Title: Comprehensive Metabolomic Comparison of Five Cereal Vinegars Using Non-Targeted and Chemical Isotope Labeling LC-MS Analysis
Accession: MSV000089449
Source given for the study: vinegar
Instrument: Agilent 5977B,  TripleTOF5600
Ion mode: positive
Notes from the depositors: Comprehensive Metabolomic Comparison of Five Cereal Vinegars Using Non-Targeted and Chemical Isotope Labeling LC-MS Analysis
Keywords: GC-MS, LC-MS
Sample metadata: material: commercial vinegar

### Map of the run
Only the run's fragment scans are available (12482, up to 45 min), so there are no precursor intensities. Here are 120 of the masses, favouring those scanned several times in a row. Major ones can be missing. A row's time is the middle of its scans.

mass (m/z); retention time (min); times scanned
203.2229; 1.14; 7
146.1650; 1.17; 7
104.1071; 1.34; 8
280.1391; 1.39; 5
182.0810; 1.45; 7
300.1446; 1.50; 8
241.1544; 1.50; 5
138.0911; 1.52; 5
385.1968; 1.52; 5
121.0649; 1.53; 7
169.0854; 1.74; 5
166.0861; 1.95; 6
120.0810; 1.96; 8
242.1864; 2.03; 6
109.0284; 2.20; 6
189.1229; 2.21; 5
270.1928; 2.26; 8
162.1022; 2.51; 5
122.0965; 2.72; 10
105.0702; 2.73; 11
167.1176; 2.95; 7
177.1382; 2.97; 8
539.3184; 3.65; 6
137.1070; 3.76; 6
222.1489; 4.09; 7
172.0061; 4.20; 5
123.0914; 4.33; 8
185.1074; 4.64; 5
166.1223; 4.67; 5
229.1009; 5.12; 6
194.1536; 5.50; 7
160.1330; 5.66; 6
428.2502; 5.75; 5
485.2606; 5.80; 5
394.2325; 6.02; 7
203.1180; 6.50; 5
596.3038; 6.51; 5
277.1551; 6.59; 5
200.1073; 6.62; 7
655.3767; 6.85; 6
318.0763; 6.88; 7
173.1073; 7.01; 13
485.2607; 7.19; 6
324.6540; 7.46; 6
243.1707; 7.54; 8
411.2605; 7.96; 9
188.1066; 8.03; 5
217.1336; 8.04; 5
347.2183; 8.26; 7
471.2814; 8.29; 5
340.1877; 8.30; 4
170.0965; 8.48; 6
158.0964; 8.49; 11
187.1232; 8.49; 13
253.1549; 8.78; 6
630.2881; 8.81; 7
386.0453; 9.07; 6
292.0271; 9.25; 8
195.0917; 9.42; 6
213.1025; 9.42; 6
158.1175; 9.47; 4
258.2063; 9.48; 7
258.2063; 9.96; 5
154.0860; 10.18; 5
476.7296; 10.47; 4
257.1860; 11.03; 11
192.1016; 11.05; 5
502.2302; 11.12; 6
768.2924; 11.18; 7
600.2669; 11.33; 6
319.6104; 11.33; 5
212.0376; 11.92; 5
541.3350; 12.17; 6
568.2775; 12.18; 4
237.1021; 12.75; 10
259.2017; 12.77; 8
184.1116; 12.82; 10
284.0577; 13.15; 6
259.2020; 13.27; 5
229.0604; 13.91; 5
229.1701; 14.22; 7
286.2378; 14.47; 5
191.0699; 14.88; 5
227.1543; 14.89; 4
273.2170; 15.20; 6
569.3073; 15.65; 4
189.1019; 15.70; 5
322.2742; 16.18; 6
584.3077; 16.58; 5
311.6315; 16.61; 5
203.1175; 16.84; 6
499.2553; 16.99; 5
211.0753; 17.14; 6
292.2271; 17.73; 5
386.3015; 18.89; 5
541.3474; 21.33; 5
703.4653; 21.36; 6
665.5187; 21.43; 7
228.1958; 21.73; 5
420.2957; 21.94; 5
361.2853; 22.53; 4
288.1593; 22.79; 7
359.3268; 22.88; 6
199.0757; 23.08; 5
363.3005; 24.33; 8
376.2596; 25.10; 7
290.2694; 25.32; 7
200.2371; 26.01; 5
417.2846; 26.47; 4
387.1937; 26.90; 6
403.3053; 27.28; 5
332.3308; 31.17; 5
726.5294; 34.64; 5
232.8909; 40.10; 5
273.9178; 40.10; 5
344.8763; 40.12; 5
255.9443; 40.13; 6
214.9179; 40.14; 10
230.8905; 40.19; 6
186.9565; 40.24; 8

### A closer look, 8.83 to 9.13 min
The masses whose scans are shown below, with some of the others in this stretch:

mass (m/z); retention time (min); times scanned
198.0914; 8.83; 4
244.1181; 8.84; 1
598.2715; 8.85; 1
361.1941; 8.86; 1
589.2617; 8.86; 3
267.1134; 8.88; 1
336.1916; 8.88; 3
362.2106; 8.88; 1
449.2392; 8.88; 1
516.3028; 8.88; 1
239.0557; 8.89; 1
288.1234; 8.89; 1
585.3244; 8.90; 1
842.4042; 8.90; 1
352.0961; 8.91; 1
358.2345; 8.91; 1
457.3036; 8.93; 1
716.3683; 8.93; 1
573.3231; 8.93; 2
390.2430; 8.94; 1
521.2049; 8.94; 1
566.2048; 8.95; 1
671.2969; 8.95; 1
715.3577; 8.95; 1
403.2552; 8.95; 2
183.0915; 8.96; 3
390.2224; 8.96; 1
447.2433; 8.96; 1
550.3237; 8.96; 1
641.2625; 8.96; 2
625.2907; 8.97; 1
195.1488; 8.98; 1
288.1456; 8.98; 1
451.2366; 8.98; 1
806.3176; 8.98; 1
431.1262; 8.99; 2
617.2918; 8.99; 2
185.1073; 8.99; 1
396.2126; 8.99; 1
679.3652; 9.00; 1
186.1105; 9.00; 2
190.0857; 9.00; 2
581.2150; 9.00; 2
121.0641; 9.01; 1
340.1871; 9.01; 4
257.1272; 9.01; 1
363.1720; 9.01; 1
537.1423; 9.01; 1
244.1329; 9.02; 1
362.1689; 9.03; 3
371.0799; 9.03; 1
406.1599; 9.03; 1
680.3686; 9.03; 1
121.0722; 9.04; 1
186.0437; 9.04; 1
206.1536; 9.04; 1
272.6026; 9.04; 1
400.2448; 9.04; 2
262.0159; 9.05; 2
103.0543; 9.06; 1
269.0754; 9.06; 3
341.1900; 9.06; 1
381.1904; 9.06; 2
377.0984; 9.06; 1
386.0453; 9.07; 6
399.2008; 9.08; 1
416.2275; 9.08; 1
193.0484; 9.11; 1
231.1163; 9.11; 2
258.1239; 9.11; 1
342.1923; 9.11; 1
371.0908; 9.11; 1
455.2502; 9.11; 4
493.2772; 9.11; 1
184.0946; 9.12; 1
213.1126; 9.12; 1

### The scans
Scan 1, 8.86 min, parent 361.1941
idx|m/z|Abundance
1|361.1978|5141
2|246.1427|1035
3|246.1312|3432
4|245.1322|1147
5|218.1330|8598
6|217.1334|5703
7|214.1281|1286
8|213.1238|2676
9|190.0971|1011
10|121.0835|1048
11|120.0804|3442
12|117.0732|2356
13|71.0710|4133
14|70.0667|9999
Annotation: Ion formula probably C19H26N3O4+. The selected precursor is its M+1 isotope peak.

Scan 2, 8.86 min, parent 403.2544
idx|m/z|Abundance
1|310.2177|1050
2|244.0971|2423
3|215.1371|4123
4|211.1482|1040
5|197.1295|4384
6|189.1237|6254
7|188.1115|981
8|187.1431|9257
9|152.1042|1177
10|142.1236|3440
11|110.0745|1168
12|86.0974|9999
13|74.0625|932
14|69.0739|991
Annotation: Ion formula probably C18H35N4O6+. Another ion of the same compound would help confirm this. Confidence 0.81.
Fragment ions:
86.0974 = C5H12N+
142.1236 = C8H16NO+
152.1042 = C4H14N3O3+
189.1237 = C8H17N2O3+
197.1295 = C10H17N2O2+
211.1482 = C16H19+

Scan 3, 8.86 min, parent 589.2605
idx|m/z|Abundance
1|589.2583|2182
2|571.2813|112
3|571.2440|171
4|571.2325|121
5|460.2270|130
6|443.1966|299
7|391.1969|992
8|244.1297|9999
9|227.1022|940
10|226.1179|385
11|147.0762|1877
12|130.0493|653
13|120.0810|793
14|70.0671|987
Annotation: [M+H]+ of C27H36N6O9; probably NC(=O)CCC(NC(=O)C1CCCN1C(=O)C(Cc1ccccc1)NC(=O)C(CO)NC(=O)C1CCC(=O)N1)C(=O)O or a near isomer. Confidence 0.75.
Fragment ions:
120.0810 = C8H10N+
130.0493 = C5H8NO3+
147.0762 = C5H11N2O3+
227.1022 = C10H15N2O4+
244.1297 = C10H18N3O4+
589.2583 = C27H37N6O9+ (precursor)

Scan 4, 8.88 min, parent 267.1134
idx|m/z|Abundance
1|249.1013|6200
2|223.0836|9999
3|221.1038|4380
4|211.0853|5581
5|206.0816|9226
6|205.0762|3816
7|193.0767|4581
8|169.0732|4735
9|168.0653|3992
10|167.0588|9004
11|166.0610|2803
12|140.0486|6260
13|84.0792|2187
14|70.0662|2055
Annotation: By mass alone: 70.0662 C4H8N+. No formula scored well. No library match.

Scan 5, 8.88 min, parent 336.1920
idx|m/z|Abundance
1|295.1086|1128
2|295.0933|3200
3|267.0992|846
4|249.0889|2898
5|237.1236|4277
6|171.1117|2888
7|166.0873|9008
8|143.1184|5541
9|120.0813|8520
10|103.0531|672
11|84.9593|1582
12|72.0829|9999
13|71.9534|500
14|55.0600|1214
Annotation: Likely formula C17H25N3O4 ([M+H]+, ion C17H26N3O4+). A better scan would help confirm this. Confidence 0.90.
Fragment ions:
120.0813 = C8H10N+
143.1184 = C7H15N2O+
166.0873 = C9H12NO2+
237.1236 = C12H17N2O3+
249.0889 = C12H13N2O4+
Chance of each structure for C17H25N3O4 [M+H]+:
Val-Ala-Phe, CC(NC(=O)C(N)C(C)C)C(=O)NC(Cc1ccccc1)C(=O)O 33%
Ala-Val-Phe, CC(N)C(=O)NC(C(=O)NC(Cc1ccccc1)C(=O)O)C(C)C 12%
Gly-Leu-Phe, CC(C)CC(NC(=O)CN)C(=O)NC(Cc1ccccc1)C(=O)O 3%
something else 52%

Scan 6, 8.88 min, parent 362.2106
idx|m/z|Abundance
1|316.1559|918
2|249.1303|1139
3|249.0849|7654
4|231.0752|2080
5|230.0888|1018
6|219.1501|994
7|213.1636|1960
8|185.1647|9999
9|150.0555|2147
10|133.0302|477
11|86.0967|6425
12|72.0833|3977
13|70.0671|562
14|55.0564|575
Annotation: Likely formula C16H31N3O4S ([M+H]+, ion C16H32N3O4S+). Confidence 0.93.
Fragment ions:
86.0967 = C5H12N+
150.0555 = C8H8NO2+
185.1647 = C10H21N2O+
219.1501 = C13H19N2O+
230.0888 = C13H14N2S+•

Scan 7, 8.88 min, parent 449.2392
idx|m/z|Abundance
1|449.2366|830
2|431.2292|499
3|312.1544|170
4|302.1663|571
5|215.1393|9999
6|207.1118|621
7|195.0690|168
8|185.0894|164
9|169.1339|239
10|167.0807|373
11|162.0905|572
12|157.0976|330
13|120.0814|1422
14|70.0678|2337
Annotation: Likely formula C22H32N4O6 ([M+H]+, ion C22H33N4O6+). Confidence 0.96. Class: Polypeptides.
Fragment ions:
120.0814 = C8H10N+
215.1393 = C10H19N2O3+
302.1663 = C20H20N3+
431.2292 = C22H31N4O5+
449.2366 = C22H33N4O6+ (precursor)
Chance of each structure for C22H32N4O6 [M+H]+:
CC(C)C(NC(=O)C1CCCN1C(=O)C(CO)NC(=O)C(N)Cc1ccccc1)C(=O)O (in silico) 17%
CC(C)C(NC(=O)C1CCCN1C(=O)C(Cc1ccccc1)NC(=O)C(N)CO)C(=O)O (in silico) 3%
something else 80%

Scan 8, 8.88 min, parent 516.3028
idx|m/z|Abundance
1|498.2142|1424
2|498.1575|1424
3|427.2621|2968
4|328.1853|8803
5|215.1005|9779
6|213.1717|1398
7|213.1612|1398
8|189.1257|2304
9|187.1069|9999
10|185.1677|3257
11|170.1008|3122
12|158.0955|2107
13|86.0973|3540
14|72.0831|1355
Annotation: Ion formula probably C23H42N5O8+. Confidence 0.57.
Fragment ions:
86.0973 = C5H12N+
189.1257 = C11H15N3+•
213.1612 = C11H21N2O2+
213.1717 = C10H21N4O+
215.1005 = C4H15N4O6+
Chance of each structure for C23H41N5O8 [M+H]+:
CC(C)CC(NC(=O)C(CC(C)C)NC(=O)C(CC(=O)O)NC(=O)C(N)C(C)C)C(=O)NCC(=O)O 20%
something else 80%

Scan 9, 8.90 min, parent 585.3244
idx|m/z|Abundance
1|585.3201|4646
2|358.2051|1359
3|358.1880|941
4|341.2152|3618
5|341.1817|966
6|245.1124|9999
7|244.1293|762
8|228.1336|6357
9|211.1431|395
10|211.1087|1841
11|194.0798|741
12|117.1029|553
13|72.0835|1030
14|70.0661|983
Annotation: Likely formula C26H44N6O9 ([M+H]+, ion C26H45N6O9+). Confidence 0.97. Class: Polypeptides.
Fragment ions:
70.0661 = C4H8N+
117.1029 = C5H13N2O+
211.1087 = C10H15N2O3+
244.1293 = C10H18N3O4+
341.2152 = C11H29N6O6+
358.1880 = C17H28NO7+
585.3201 = C26H45N6O9+ (precursor)

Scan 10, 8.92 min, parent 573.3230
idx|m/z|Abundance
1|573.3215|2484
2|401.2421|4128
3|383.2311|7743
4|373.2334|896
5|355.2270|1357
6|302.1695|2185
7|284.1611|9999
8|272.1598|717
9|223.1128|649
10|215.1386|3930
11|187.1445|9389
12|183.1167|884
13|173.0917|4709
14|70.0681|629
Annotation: Ion formula probably C25H45N6O9+. Confidence 0.73.
Fragment ions:
173.0917 = C7H13N2O3+
183.1167 = C14H15+
187.1445 = C9H19N2O2+
223.1128 = C16H15O+
284.1611 = C13H22N3O4+
302.1695 = C8H24N5O7+
373.2334 = C18H33N2O6+
573.3215 = C25H45N6O9+ (precursor)

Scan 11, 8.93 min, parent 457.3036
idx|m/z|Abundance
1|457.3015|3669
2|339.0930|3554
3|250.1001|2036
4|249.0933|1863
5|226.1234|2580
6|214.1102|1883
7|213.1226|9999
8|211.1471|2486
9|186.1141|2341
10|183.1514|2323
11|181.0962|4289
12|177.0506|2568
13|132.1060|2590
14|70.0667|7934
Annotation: No formula scored well. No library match.

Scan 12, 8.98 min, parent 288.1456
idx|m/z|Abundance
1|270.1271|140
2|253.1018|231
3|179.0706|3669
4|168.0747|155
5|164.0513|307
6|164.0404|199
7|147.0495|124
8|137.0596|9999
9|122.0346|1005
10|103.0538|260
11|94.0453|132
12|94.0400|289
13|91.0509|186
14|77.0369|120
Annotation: Likely formula C13H18O6 ([M+NH4]+, ion C13H22NO6+). Confidence 0.96.
Fragment ions:
137.0596 = C8H9O2+
179.0706 = C10H11O3+

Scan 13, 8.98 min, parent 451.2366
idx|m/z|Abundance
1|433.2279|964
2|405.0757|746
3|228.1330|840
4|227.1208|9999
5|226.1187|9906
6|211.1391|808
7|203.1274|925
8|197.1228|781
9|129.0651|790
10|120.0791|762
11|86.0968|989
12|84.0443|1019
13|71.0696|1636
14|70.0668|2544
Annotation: By mass alone: 86.0968 C5H12N+, 84.0443 C4H6NO+. No formula scored well. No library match.

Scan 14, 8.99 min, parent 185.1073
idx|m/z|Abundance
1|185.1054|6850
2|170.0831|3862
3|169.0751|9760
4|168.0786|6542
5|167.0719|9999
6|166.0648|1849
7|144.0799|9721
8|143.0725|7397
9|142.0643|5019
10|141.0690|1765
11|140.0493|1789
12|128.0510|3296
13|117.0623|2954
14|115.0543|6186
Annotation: Losses from the precursor: C2H7N to 140.0493. By mass alone: 115.0543 C9H7+. No formula scored well. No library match.

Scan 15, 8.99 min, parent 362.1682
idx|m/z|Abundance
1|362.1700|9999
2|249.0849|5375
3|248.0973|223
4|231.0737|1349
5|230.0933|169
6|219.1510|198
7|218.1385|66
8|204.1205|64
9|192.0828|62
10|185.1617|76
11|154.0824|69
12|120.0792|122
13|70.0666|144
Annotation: Likely formula C16H25N3O5 ([M+Na]+, ion C16H25N3NaO5+). Confidence 0.99.
Fragment ions:
231.0737 = C10H12N2NaO3+
249.0849 = C10H14N2NaO4+
362.1700 = C16H25N3NaO5+ (precursor)
Chance of each structure for C16H25N3O5 [M+Na]+:
CCC(C)C(NC(=O)C1CCCN1C(=O)C1CCC(=O)N1)C(=O)O (in silico) 14%
CC(C)CC(NC(=O)C1CCCN1C(=O)C1CCC(=O)N1)C(=O)O (in silico) 8%
something else 78%

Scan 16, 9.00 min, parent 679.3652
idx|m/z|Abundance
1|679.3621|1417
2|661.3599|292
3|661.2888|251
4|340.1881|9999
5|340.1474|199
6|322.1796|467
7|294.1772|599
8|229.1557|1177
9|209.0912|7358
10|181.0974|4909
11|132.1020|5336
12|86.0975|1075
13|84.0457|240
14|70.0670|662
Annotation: Composition C32H51N6O10+; not identified further. Confidence 0.98. Class: Polypeptides.
Fragment ions:
86.0975 = C5H12N+
132.1020 = C6H14NO2+
181.0974 = C9H13N2O2+
229.1557 = C11H21N2O3+
294.1772 = C10H24N5O5+
340.1881 = C16H26N3O5+
679.3621 = C32H51N6O10+ (precursor)

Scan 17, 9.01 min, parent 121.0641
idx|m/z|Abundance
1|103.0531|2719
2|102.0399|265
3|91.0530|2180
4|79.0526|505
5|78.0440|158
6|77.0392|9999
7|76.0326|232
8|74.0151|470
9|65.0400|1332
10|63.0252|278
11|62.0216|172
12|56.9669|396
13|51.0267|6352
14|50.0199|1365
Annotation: Losses from the precursor: H2O to 103.0531, CH2O to 91.0530. By mass alone: 77.0392 C6H5+. No formula scored well. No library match.

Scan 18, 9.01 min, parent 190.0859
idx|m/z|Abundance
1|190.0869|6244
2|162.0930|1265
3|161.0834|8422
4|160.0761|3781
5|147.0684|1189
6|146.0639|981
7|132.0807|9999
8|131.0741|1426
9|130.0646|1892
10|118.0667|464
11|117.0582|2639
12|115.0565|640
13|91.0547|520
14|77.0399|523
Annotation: Likely formula C11H11NO2 ([M+H]+, ion C11H12NO2+). Confidence 0.88.
Fragment ions:
77.0399 = C6H5+
91.0547 = C7H7+
117.0582 = C8H7N+•
130.0646 = C9H8N+
131.0741 = C9H9N+•
132.0807 = C9H10N+
147.0684 = C9H9NO+•
160.0761 = C10H10NO+
161.0834 = C10H11NO+•
190.0869 = C11H12NO2+ (precursor)

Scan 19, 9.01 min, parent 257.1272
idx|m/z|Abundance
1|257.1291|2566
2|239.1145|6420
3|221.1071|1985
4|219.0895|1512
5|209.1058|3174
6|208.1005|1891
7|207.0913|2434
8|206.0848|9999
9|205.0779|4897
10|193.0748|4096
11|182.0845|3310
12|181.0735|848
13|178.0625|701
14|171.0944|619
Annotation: Ion formula probably C15H17N2O2+. Confidence 0.71.
Fragment ions:
182.0845 = C12H10N2+•
205.0779 = C14H9N2+
206.0848 = C14H10N2+•
207.0913 = C14H11N2+
208.1005 = C14H12N2+•
221.1071 = C15H13N2+
257.1291 = C15H17N2O2+ (precursor)

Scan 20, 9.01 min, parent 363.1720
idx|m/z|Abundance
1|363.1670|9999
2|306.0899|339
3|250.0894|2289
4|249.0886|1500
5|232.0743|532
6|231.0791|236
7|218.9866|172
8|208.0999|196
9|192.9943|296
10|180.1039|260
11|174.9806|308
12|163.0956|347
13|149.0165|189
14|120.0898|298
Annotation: Composition C16H25N3NaO5+; not identified further. The selected precursor is its M+1 isotope peak.

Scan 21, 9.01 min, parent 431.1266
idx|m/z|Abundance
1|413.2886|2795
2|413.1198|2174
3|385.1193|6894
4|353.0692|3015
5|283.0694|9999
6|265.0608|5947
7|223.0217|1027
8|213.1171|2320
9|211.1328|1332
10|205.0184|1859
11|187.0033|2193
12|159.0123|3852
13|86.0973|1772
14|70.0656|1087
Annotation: Losses from the precursor: H2O to 413.1198. By mass alone: 86.0973 C5H12N+, 70.0656 C4H8N+. No formula scored well. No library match.

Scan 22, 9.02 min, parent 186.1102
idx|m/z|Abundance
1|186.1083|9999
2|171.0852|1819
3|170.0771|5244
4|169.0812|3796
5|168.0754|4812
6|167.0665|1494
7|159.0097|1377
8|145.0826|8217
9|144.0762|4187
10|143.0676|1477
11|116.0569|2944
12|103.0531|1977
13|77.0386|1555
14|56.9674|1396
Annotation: Composition C12H13N2+; not identified further. The selected precursor is its M+1 isotope peak.

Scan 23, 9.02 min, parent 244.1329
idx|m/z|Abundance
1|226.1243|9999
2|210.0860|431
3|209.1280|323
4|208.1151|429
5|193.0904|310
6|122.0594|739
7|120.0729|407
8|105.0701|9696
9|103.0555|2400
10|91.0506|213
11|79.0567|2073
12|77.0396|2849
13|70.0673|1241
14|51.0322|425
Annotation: Likely formula C15H17NO2 ([M+H]+, ion C15H18NO2+). Confidence 0.98.
Fragment ions:
77.0396 = C6H5+
103.0555 = C8H7+
105.0701 = C8H9+
122.0594 = C7H8NO+
226.1243 = C15H16NO+

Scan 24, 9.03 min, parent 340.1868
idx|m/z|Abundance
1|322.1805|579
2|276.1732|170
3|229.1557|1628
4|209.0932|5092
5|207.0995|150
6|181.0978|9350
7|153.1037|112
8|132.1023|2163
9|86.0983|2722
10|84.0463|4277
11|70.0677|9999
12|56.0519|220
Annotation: Appears at about the same time as scan 15, and the two masses fit one molecule, C16H25N3O5, as [M+Na]+ there and [M+H]+ here. That would make the ion C16H26N3O5+.
Fragment ions:
132.1023 = C6H14NO2+
181.0978 = C9H13N2O2+
209.0932 = C10H13N2O3+
229.1557 = C11H21N2O3+

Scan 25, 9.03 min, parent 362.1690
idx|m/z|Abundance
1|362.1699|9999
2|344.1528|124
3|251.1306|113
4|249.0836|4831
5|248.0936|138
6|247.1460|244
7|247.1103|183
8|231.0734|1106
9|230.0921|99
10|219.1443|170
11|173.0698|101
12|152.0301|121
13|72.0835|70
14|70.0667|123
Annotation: Likely formula C16H25N3O5 ([M+Na]+, ion C16H25N3NaO5+). Confidence 0.97.
Fragment ions:
231.0734 = C10H12N2NaO3+
247.1460 = C14H19N2O2+
249.0836 = C10H14N2NaO4+
362.1699 = C16H25N3NaO5+ (precursor)
Chance of each structure for C16H25N3O5 [M+Na]+:
CCC(C)C(NC(=O)C1CCCN1C(=O)C1CCC(=O)N1)C(=O)O (in silico) 14%
CC(C)CC(NC(=O)C1CCCN1C(=O)C1CCC(=O)N1)C(=O)O (in silico) 8%
something else 78%

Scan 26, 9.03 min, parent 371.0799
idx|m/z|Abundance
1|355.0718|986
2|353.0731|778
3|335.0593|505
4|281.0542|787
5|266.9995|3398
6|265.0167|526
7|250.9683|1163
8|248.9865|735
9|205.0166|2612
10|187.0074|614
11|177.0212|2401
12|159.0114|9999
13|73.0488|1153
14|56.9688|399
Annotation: Likely iron adduct ion: FeC18H21NO4+. Confidence 0.54.

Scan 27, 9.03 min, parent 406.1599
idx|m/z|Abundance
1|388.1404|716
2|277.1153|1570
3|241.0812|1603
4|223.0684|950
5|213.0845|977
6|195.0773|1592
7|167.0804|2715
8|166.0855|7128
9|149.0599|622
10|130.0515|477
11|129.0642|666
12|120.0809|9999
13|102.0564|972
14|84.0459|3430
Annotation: Composition C19H24N3O7+; not identified further. Confidence 1.00. Class: Carboxylic acids and derivatives.
Fragment ions:
102.0564 = C4H8NO2+
120.0809 = C8H10N+
149.0599 = C9H9O2+
195.0773 = C9H11N2O3+
241.0812 = C10H13N2O5+

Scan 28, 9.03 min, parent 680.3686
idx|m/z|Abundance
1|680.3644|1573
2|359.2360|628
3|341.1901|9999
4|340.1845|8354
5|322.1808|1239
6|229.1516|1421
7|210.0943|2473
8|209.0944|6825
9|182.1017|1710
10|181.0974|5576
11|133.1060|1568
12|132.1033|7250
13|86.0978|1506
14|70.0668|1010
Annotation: Composition C32H51N6O10+; not identified further. The selected precursor is its M+1 isotope peak. Confidence 0.92.

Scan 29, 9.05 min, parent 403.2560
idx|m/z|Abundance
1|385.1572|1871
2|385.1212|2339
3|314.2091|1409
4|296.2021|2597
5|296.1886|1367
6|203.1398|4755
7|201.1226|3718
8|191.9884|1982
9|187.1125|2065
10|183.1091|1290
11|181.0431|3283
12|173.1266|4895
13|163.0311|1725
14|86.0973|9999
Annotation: By mass alone: 86.0973 C5H12N+. No formula scored well. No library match.

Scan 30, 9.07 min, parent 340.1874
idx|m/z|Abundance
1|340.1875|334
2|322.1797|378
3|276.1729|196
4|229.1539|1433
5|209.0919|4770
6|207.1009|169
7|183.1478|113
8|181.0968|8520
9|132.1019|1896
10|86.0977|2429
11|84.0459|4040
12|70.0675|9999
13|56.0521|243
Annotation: Comes out with scan 15, and together they fit one molecule, C16H25N3O5, as [M+Na]+ there and [M+H]+ here. The ion is then C16H26N3O5+.
Fragment ions:
86.0977 = C5H12N+
132.1019 = C6H14NO2+
181.0968 = C9H13N2O2+
209.0919 = C10H13N2O3+
229.1539 = C11H21N2O3+
340.1875 = C16H26N3O5+ (precursor)

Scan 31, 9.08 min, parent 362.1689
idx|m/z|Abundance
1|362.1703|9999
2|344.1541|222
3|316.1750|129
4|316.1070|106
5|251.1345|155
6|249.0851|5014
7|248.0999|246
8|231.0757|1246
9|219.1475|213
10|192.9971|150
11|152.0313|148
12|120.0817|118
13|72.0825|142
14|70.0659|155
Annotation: Likely formula C16H25N3O5 ([M+Na]+, ion C16H25N3NaO5+). Confidence 0.97.
Fragment ions:
219.1475 = C11H20N2NaO+
231.0757 = C10H12N2NaO3+
248.0999 = C10H15N3NaO3+
249.0851 = C10H14N2NaO4+
362.1703 = C16H25N3NaO5+ (precursor)
Chance of each structure for C16H25N3O5 [M+Na]+:
CCC(C)C(NC(=O)C1CCCN1C(=O)C1CCC(=O)N1)C(=O)O (in silico) 14%
CC(C)CC(NC(=O)C1CCCN1C(=O)C1CCC(=O)N1)C(=O)O (in silico) 8%
something else 78%

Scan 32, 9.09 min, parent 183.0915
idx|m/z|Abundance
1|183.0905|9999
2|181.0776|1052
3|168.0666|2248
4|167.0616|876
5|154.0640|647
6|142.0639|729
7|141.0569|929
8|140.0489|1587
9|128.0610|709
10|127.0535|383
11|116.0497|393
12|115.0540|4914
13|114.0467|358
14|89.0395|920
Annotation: By mass alone: 168.0666 C8H10NO3+, 116.0497 C8H6N+, 115.0540 C9H7+, 89.0395 C7H5+. No formula scored well. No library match.

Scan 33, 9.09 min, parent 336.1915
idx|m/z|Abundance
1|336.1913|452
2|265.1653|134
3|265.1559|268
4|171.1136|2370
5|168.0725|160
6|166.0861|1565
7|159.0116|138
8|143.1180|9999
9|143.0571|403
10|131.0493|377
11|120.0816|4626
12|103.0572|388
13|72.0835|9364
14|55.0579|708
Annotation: Composition C17H26N3O4+; not identified further. Confidence 1.00.
Fragment ions:
120.0816 = C8H10N+
143.1180 = C7H15N2O+
166.0861 = C9H12NO2+
171.1136 = C8H15N2O2+
336.1913 = C17H26N3O4+ (precursor)

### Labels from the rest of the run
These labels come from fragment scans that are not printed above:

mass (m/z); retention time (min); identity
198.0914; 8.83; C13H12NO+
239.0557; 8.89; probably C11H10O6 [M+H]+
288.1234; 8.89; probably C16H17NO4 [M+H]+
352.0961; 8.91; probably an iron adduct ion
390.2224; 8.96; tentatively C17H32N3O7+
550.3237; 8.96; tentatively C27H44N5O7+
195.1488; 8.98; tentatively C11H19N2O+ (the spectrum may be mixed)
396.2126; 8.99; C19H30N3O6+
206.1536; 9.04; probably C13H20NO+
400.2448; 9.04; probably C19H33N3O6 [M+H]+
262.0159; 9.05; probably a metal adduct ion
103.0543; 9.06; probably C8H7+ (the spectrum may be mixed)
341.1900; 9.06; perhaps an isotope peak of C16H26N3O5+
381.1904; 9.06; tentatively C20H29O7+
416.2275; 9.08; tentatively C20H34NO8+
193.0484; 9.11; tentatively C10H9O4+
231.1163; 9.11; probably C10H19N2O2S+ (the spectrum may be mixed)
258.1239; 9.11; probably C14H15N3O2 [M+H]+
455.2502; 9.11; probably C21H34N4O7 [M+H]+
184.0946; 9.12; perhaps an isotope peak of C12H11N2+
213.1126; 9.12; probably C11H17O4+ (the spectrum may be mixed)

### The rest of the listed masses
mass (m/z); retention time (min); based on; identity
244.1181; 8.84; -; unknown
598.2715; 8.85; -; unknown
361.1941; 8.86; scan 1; perhaps an isotope peak of C19H26N3O4+
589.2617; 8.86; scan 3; likely NC(=O)CCC(NC(=O)C1CCCN1C(=O)C(Cc1ccccc1)NC(=O)C(CO)NC(=O)C1CCC(=O)N1)C(=O)O or an isomer, C27H36N6O9 [M+H]+
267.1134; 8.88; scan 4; unknown
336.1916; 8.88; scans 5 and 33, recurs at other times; probably C17H25N3O4 [M+H]+ (perhaps background, or a peak's tail)
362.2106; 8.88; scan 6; probably C16H31N3O4S [M+H]+
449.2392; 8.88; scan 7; probably C22H32N4O6 [M+H]+
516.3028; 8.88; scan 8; tentatively C23H42N5O8+
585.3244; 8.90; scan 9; probably C26H44N6O9 [M+H]+
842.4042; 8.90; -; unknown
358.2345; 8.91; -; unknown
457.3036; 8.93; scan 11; unknown
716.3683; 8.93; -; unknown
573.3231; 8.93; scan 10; tentatively C25H45N6O9+
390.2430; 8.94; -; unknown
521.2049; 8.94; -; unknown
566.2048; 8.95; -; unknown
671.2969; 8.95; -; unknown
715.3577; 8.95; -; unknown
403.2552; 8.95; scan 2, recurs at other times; tentatively C18H35N4O6+ (perhaps background, or a peak's tail)
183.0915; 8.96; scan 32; unknown
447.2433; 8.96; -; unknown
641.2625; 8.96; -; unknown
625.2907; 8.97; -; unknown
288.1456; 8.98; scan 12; probably C13H18O6 [M+NH4]+
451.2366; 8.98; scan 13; unknown
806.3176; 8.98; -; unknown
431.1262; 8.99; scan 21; unknown
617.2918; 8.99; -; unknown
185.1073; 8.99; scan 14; unknown
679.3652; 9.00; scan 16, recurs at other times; C32H51N6O10+ (perhaps background, or a peak's tail)
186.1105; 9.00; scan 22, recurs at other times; perhaps an isotope peak of C12H13N2+ (perhaps background, or a peak's tail)
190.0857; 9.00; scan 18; probably C11H11NO2 [M+H]+
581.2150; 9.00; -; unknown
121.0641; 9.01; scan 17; unknown
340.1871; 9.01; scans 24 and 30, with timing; probably [M+H]+ of the molecule that gives 362.1689 (C16H25N3O5)
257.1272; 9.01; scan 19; tentatively C15H17N2O2+
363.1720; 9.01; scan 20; perhaps an isotope peak of C16H25N3NaO5+
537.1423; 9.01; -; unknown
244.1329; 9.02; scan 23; probably C15H17NO2 [M+H]+
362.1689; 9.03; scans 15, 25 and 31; probably C16H25N3O5 [M+Na]+
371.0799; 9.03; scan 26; probably an iron adduct ion
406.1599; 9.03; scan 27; C19H24N3O7+
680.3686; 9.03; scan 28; perhaps an isotope peak of C32H51N6O10+
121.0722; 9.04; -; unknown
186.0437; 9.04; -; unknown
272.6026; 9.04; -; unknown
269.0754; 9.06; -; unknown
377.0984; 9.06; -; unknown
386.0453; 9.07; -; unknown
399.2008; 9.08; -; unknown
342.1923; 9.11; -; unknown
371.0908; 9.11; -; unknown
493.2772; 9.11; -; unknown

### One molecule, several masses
- At 9.03 min, 2 masses probably come from one molecule, C16H25N3O5: 362.1689 [M+Na]+ and 340.1871 [M+H]+.